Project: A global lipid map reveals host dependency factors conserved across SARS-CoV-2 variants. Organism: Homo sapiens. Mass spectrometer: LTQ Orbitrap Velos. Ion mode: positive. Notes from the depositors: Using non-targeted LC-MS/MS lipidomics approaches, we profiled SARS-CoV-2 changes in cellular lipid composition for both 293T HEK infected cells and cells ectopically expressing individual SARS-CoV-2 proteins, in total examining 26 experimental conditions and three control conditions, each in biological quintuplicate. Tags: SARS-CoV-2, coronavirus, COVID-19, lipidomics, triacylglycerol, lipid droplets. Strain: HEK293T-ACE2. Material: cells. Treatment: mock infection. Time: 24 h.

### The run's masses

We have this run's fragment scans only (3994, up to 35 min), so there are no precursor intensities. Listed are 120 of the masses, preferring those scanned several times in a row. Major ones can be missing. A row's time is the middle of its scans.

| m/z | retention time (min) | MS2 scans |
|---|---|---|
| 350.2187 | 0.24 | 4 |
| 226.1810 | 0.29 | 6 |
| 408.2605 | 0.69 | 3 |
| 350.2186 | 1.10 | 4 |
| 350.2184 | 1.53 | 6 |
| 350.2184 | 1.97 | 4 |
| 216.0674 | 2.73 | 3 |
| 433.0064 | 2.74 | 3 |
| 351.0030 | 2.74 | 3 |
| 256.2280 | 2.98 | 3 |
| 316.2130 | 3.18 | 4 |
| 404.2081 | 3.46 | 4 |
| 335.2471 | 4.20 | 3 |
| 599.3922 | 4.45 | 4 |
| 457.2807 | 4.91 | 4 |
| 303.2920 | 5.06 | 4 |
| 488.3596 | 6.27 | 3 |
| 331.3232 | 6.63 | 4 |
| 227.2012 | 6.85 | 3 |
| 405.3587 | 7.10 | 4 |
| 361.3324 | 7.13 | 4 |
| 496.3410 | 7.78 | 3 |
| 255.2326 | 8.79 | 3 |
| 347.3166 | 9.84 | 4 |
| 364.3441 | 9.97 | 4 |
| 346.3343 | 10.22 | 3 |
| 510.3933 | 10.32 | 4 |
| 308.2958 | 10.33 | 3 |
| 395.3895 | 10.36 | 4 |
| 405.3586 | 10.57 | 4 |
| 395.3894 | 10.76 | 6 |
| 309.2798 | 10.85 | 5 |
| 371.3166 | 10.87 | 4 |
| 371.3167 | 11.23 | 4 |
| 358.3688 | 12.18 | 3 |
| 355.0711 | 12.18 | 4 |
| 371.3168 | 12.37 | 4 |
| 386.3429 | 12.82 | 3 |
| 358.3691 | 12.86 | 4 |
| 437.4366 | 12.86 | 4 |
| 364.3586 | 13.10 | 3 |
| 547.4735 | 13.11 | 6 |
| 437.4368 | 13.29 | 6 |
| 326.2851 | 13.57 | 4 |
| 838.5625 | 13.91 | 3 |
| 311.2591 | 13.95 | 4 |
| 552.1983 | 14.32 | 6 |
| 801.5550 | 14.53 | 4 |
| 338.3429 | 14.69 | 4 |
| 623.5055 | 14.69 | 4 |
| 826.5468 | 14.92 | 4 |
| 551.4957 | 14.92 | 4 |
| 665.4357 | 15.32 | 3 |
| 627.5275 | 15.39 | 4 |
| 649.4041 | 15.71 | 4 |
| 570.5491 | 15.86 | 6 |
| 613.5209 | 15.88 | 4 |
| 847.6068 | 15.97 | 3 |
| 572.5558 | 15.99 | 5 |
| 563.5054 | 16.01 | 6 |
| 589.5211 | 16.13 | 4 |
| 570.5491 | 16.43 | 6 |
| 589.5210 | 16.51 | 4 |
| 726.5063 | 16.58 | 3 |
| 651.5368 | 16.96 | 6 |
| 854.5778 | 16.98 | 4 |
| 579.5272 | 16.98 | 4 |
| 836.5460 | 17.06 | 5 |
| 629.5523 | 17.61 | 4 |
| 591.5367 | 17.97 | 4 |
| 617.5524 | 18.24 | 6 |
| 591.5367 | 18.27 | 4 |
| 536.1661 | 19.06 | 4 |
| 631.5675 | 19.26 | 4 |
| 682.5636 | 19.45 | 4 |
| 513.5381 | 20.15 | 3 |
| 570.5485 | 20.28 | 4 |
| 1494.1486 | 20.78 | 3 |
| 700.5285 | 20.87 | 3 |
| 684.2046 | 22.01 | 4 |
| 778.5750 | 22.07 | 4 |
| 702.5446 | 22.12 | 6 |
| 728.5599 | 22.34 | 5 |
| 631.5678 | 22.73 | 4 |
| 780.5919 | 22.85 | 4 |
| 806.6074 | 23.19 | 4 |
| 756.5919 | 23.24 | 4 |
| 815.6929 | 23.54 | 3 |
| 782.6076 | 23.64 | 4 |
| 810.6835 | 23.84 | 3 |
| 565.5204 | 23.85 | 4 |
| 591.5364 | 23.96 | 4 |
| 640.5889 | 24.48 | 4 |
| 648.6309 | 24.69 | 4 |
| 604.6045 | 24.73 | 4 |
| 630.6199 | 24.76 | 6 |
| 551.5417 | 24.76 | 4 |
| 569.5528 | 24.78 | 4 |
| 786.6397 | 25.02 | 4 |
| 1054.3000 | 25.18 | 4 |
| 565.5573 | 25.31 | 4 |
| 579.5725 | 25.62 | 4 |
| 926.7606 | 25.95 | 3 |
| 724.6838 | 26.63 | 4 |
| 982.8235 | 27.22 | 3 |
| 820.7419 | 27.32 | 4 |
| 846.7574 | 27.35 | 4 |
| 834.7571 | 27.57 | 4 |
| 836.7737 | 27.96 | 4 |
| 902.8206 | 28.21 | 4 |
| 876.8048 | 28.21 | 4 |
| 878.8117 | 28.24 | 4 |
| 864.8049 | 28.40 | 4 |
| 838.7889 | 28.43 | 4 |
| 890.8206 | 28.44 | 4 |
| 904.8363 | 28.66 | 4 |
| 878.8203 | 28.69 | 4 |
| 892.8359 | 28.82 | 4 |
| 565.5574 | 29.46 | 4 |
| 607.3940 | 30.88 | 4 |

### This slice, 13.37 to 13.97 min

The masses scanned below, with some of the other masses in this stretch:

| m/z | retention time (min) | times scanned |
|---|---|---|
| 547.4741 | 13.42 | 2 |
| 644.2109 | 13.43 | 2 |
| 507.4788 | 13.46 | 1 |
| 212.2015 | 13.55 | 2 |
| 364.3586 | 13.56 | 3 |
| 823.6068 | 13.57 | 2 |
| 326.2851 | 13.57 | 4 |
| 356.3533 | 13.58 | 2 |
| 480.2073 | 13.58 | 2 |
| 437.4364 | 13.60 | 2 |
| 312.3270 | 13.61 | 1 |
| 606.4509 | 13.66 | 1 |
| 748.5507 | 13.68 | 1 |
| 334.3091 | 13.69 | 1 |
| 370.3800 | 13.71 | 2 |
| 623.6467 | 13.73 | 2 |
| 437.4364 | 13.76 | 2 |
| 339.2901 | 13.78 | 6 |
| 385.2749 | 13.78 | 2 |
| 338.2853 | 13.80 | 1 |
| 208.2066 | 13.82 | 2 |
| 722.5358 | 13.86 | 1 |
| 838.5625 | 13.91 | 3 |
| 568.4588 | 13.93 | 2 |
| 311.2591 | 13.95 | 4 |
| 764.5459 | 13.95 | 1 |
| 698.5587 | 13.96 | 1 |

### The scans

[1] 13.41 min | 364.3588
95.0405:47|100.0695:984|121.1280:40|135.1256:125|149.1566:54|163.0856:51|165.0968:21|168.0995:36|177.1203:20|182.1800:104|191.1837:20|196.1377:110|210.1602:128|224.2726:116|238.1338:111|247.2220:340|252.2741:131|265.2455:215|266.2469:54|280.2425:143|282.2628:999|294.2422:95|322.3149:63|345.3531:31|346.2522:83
Ion formula probably C24H46NO+. This scan alone may not settle the call. Some main peaks are unassigned, so the spectrum may be mixed.

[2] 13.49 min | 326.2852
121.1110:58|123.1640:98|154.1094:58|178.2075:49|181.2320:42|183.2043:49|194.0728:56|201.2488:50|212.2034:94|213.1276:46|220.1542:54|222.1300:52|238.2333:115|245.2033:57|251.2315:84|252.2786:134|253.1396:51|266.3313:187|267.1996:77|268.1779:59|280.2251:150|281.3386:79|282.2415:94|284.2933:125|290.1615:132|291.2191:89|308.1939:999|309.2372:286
Ion formula probably C23H36N+. This scan alone may not settle the call. Some main peaks are unassigned, so the spectrum may be mixed.

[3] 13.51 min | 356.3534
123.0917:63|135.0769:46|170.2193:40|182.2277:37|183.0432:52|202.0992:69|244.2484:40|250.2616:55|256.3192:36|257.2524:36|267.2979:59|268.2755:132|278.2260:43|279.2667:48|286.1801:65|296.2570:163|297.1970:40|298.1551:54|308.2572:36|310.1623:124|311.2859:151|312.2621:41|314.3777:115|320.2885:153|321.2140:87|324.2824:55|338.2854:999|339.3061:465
Ion formula probably C22H46NO2+. Some main peaks are unassigned, so the spectrum may be mixed.

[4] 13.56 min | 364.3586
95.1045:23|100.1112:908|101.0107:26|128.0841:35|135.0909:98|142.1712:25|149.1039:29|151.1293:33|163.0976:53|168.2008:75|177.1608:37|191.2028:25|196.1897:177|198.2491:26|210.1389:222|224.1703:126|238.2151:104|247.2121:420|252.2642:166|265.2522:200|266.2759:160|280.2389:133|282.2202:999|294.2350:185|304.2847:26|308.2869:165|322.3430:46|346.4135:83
Ion formula probably C24H46NO+. This scan alone may not settle the call. Some main peaks are unassigned, so the spectrum may be mixed.

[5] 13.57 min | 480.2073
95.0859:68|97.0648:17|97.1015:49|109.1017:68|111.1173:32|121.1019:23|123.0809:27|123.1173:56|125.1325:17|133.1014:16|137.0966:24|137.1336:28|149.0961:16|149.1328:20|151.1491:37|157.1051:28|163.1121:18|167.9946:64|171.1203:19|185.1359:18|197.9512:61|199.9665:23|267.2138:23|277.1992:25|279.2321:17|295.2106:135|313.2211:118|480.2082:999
Small ions: 151.1491 C11H19+, 149.1328 C11H17+, 137.1336 C10H17+, 137.0966 C9H13O+, 133.1014 C10H13+, 125.1325 C9H17+, 123.1173 C9H15+, 123.0809 C8H11O+, 121.1019 C9H13+, 111.1173 C8H15+, 109.1017 C8H13+, 97.1015 C7H13+, 95.0859 C7H11+.

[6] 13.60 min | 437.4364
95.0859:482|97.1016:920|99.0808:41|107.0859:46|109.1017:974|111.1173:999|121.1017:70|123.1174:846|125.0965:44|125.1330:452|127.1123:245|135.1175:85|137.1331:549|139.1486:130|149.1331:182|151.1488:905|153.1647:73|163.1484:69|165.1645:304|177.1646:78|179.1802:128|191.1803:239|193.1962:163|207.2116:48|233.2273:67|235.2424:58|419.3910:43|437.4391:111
Ion C29H57O2+, likely [M+H]+ of C29H56O2; structure open.
Peak formulas, by exact mass: m/z 437.4391 C29H57O2+ precursor; m/z 235.2424 C17H31+; m/z 233.2273 C17H29+; m/z 207.2116 C15H27+; m/z 193.1962 C14H25+; m/z 191.1803 C14H23+; m/z 179.1802 C13H23+; m/z 177.1646 C13H21+; m/z 165.1645 C12H21+; m/z 163.1484 C12H19+; m/z 153.1647 C11H21+; m/z 151.1488 C11H19+; m/z 149.1331 C11H17+; m/z 139.1486 C10H19+; m/z 137.1331 C10H17+; m/z 135.1175 C10H15+; m/z 127.1123 C8H15O+; m/z 125.1330 C9H17+; m/z 125.0965 C8H13O+; m/z 123.1174 C9H15+; m/z 121.1017 C9H13+; m/z 111.1173 C8H15+; m/z 109.1017 C8H13+; m/z 107.0859 C8H11+; m/z 99.0808 C6H11O+; m/z 97.1016 C7H13+; m/z 95.0859 C7H11+

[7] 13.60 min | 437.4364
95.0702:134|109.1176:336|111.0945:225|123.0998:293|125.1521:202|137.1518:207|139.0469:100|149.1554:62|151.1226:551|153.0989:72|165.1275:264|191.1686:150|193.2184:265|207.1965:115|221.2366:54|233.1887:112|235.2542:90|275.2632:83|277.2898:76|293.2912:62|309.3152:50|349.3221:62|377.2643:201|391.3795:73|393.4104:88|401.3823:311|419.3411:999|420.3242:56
The ion is C29H57O2+. This scan alone may not settle the call. Some main peaks are unassigned, so the spectrum may be mixed.

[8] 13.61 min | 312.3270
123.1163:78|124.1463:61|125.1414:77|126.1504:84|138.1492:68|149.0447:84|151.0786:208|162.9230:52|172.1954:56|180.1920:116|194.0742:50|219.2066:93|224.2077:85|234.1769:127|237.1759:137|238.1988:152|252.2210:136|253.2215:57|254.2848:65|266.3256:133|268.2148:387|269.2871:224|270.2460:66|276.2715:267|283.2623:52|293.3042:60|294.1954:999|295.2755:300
Ion formula probably C20H42NO+. This scan alone may not settle the call. Some main peaks are unassigned, so the spectrum may be mixed.

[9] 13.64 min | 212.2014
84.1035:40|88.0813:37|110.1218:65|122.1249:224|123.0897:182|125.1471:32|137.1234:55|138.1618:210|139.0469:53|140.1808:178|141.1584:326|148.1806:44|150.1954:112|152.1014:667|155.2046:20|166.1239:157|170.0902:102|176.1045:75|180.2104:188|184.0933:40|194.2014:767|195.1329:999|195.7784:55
Ion formula probably C13H26NO+. Some main peaks are unassigned, so the spectrum may be mixed.

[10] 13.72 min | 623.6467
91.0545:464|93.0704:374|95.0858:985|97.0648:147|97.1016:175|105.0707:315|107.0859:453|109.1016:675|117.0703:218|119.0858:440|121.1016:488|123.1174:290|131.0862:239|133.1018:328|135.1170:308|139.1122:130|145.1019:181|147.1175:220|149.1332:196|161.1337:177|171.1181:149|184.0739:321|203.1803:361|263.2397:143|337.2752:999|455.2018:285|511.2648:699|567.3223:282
Small ions: 171.1181 C13H15+, 161.1337 C12H17+, 149.1332 C11H17+, 147.1175 C11H15+, 145.1019 C11H13+, 139.1122 C9H15O+, 135.1170 C10H15+, 133.1018 C10H13+, 131.0862 C10H11+, 123.1174 C9H15+, 121.1016 C9H13+, 119.0858 C9H11+, 117.0703 C9H9+, 109.1016 C8H13+, 107.0859 C8H11+, 105.0707 C8H9+, 97.1016 C7H13+, 95.0858 C7H11+, 93.0704 C7H9+, 91.0545 C7H7+.

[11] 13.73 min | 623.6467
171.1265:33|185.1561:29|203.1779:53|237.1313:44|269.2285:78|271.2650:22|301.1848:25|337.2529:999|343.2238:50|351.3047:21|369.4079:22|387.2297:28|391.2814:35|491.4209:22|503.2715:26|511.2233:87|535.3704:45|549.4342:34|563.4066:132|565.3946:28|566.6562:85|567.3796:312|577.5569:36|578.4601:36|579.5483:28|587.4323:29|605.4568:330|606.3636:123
Ion formula probably C40H83N2O2+.

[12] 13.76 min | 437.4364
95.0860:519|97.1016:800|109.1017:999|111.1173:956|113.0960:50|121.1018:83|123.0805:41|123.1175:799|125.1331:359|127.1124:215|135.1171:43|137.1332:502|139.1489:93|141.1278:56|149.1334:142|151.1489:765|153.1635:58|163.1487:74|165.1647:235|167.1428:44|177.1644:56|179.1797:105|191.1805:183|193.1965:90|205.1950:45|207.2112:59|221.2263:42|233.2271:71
The ion is C29H57O2+.
Peak formulas, by exact mass: m/z 233.2271 C17H29+; m/z 207.2112 C15H27+; m/z 205.1950 C15H25+; m/z 193.1965 C14H25+; m/z 191.1805 C14H23+; m/z 179.1797 C13H23+; m/z 177.1644 C13H21+; m/z 167.1428 C11H19O+; m/z 165.1647 C12H21+; m/z 163.1487 C12H19+; m/z 153.1635 C11H21+; m/z 151.1489 C11H19+; m/z 149.1334 C11H17+; m/z 141.1278 C9H17O+; m/z 139.1489 C10H19+; m/z 137.1332 C10H17+; m/z 135.1171 C10H15+; m/z 127.1124 C8H15O+; m/z 125.1331 C9H17+; m/z 123.1175 C9H15+; m/z 123.0805 C8H11O+; m/z 121.1018 C9H13+; m/z 113.0960 C7H13O+; m/z 111.1173 C8H15+; m/z 109.1017 C8H13+; m/z 97.1016 C7H13+; m/z 95.0860 C7H11+

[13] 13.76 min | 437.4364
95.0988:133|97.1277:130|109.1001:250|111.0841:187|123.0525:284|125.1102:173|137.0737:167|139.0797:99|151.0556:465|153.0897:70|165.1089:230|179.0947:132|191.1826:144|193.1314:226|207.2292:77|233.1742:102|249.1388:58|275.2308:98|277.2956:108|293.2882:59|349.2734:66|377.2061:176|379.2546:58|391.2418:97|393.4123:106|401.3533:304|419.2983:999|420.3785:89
The ion is C29H57O2+. This scan alone may not settle the call. Some main peaks are unassigned, so the spectrum may be mixed.

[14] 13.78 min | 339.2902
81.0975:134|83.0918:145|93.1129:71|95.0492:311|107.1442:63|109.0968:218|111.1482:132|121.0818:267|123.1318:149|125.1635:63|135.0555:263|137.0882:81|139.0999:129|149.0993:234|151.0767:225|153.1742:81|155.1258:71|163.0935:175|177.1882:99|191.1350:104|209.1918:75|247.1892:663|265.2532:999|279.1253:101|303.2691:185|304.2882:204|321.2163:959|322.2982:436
Ion C21H39O3+, likely [M+H]+ of C21H38O3; structure open. Some main peaks are unassigned, so the spectrum may be mixed.

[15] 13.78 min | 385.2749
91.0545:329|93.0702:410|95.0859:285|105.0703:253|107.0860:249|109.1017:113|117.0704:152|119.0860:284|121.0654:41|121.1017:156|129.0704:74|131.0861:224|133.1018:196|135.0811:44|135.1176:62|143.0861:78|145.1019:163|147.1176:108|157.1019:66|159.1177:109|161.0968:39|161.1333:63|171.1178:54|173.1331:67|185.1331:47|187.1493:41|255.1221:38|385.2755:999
The ion is C25H37O3+.
Peak formulas, by exact mass: m/z 385.2755 C25H37O3+ precursor; m/z 187.1493 C14H19+; m/z 185.1331 C14H17+; m/z 173.1331 C13H17+; m/z 171.1178 C13H15+; m/z 161.1333 C12H17+; m/z 161.0968 C11H13O+; m/z 159.1177 C12H15+; m/z 157.1019 C12H13+; m/z 147.1176 C11H15+; m/z 145.1019 C11H13+; m/z 143.0861 C11H11+; m/z 135.1176 C10H15+; m/z 135.0811 C9H11O+; m/z 133.1018 C10H13+; m/z 131.0861 C10H11+; m/z 129.0704 C10H9+; m/z 121.1017 C9H13+; m/z 121.0654 C8H9O+; m/z 119.0860 C9H11+; m/z 117.0704 C9H9+; m/z 109.1017 C8H13+; m/z 107.0860 C8H11+; m/z 105.0703 C8H9+; m/z 95.0859 C7H11+; m/z 93.0702 C7H9+; m/z 91.0545 C7H7+

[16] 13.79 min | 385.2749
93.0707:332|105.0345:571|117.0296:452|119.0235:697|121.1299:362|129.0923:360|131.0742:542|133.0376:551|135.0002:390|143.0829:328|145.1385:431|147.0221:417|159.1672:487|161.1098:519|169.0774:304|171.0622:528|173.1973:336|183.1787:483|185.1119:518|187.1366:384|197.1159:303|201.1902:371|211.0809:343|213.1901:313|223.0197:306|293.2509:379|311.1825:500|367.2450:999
Ion formula probably C25H37O3+. Some main peaks are unassigned, so the spectrum may be mixed.

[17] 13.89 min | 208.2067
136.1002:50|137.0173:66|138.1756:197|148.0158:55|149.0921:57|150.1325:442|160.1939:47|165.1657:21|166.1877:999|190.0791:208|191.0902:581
Ion formula probably C14H26N+. Some main peaks are unassigned, so the spectrum may be mixed.

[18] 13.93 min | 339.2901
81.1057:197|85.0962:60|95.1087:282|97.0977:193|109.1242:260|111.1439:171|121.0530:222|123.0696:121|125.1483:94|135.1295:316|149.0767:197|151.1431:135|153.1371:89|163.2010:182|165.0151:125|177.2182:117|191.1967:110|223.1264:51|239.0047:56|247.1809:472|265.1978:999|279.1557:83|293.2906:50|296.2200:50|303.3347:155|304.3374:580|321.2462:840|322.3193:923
Ion formula probably C21H39O3+. This scan alone may not settle the call. Some main peaks are unassigned, so the spectrum may be mixed.

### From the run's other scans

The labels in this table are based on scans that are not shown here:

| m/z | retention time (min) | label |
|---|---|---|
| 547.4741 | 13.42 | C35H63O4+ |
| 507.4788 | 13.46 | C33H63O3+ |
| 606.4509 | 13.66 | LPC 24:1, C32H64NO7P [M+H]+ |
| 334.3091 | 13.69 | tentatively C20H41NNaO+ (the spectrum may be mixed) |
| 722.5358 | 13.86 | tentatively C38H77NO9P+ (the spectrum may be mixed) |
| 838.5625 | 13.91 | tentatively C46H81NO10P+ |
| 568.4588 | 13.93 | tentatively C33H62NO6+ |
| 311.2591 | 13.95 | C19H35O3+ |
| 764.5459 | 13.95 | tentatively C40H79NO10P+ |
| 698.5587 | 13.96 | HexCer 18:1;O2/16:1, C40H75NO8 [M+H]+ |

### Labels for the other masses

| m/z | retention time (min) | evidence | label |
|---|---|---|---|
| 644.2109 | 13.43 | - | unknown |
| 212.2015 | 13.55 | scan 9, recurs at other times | tentatively C13H26NO+ (the spectrum may be mixed) (perhaps background, or a peak's tail) |
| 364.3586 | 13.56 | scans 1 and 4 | tentatively C24H46NO+ (the spectrum may be mixed) |
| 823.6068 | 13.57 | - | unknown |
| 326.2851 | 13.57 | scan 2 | tentatively C23H36N+ (the spectrum may be mixed) |
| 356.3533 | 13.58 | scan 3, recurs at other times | tentatively C22H46NO2+ (the spectrum may be mixed) (perhaps background, or a peak's tail) |
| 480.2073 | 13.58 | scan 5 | unknown |
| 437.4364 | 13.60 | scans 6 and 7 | probably C29H56O2 [M+H]+ |
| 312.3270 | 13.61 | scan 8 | tentatively C20H42NO+ (the spectrum may be mixed) |
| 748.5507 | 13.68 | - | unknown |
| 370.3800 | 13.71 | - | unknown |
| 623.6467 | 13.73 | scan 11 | tentatively C40H83N2O2+ |
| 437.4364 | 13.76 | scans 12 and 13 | C29H57O2+ |
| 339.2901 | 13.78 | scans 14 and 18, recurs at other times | probably C21H38O3 [M+H]+ (the spectrum may be mixed) (perhaps background, or a peak's tail) |
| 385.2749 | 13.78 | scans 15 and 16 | C25H37O3+ |
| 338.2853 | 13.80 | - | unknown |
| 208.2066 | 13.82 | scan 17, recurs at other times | tentatively C14H26N+ (the spectrum may be mixed) (perhaps background, or a peak's tail) |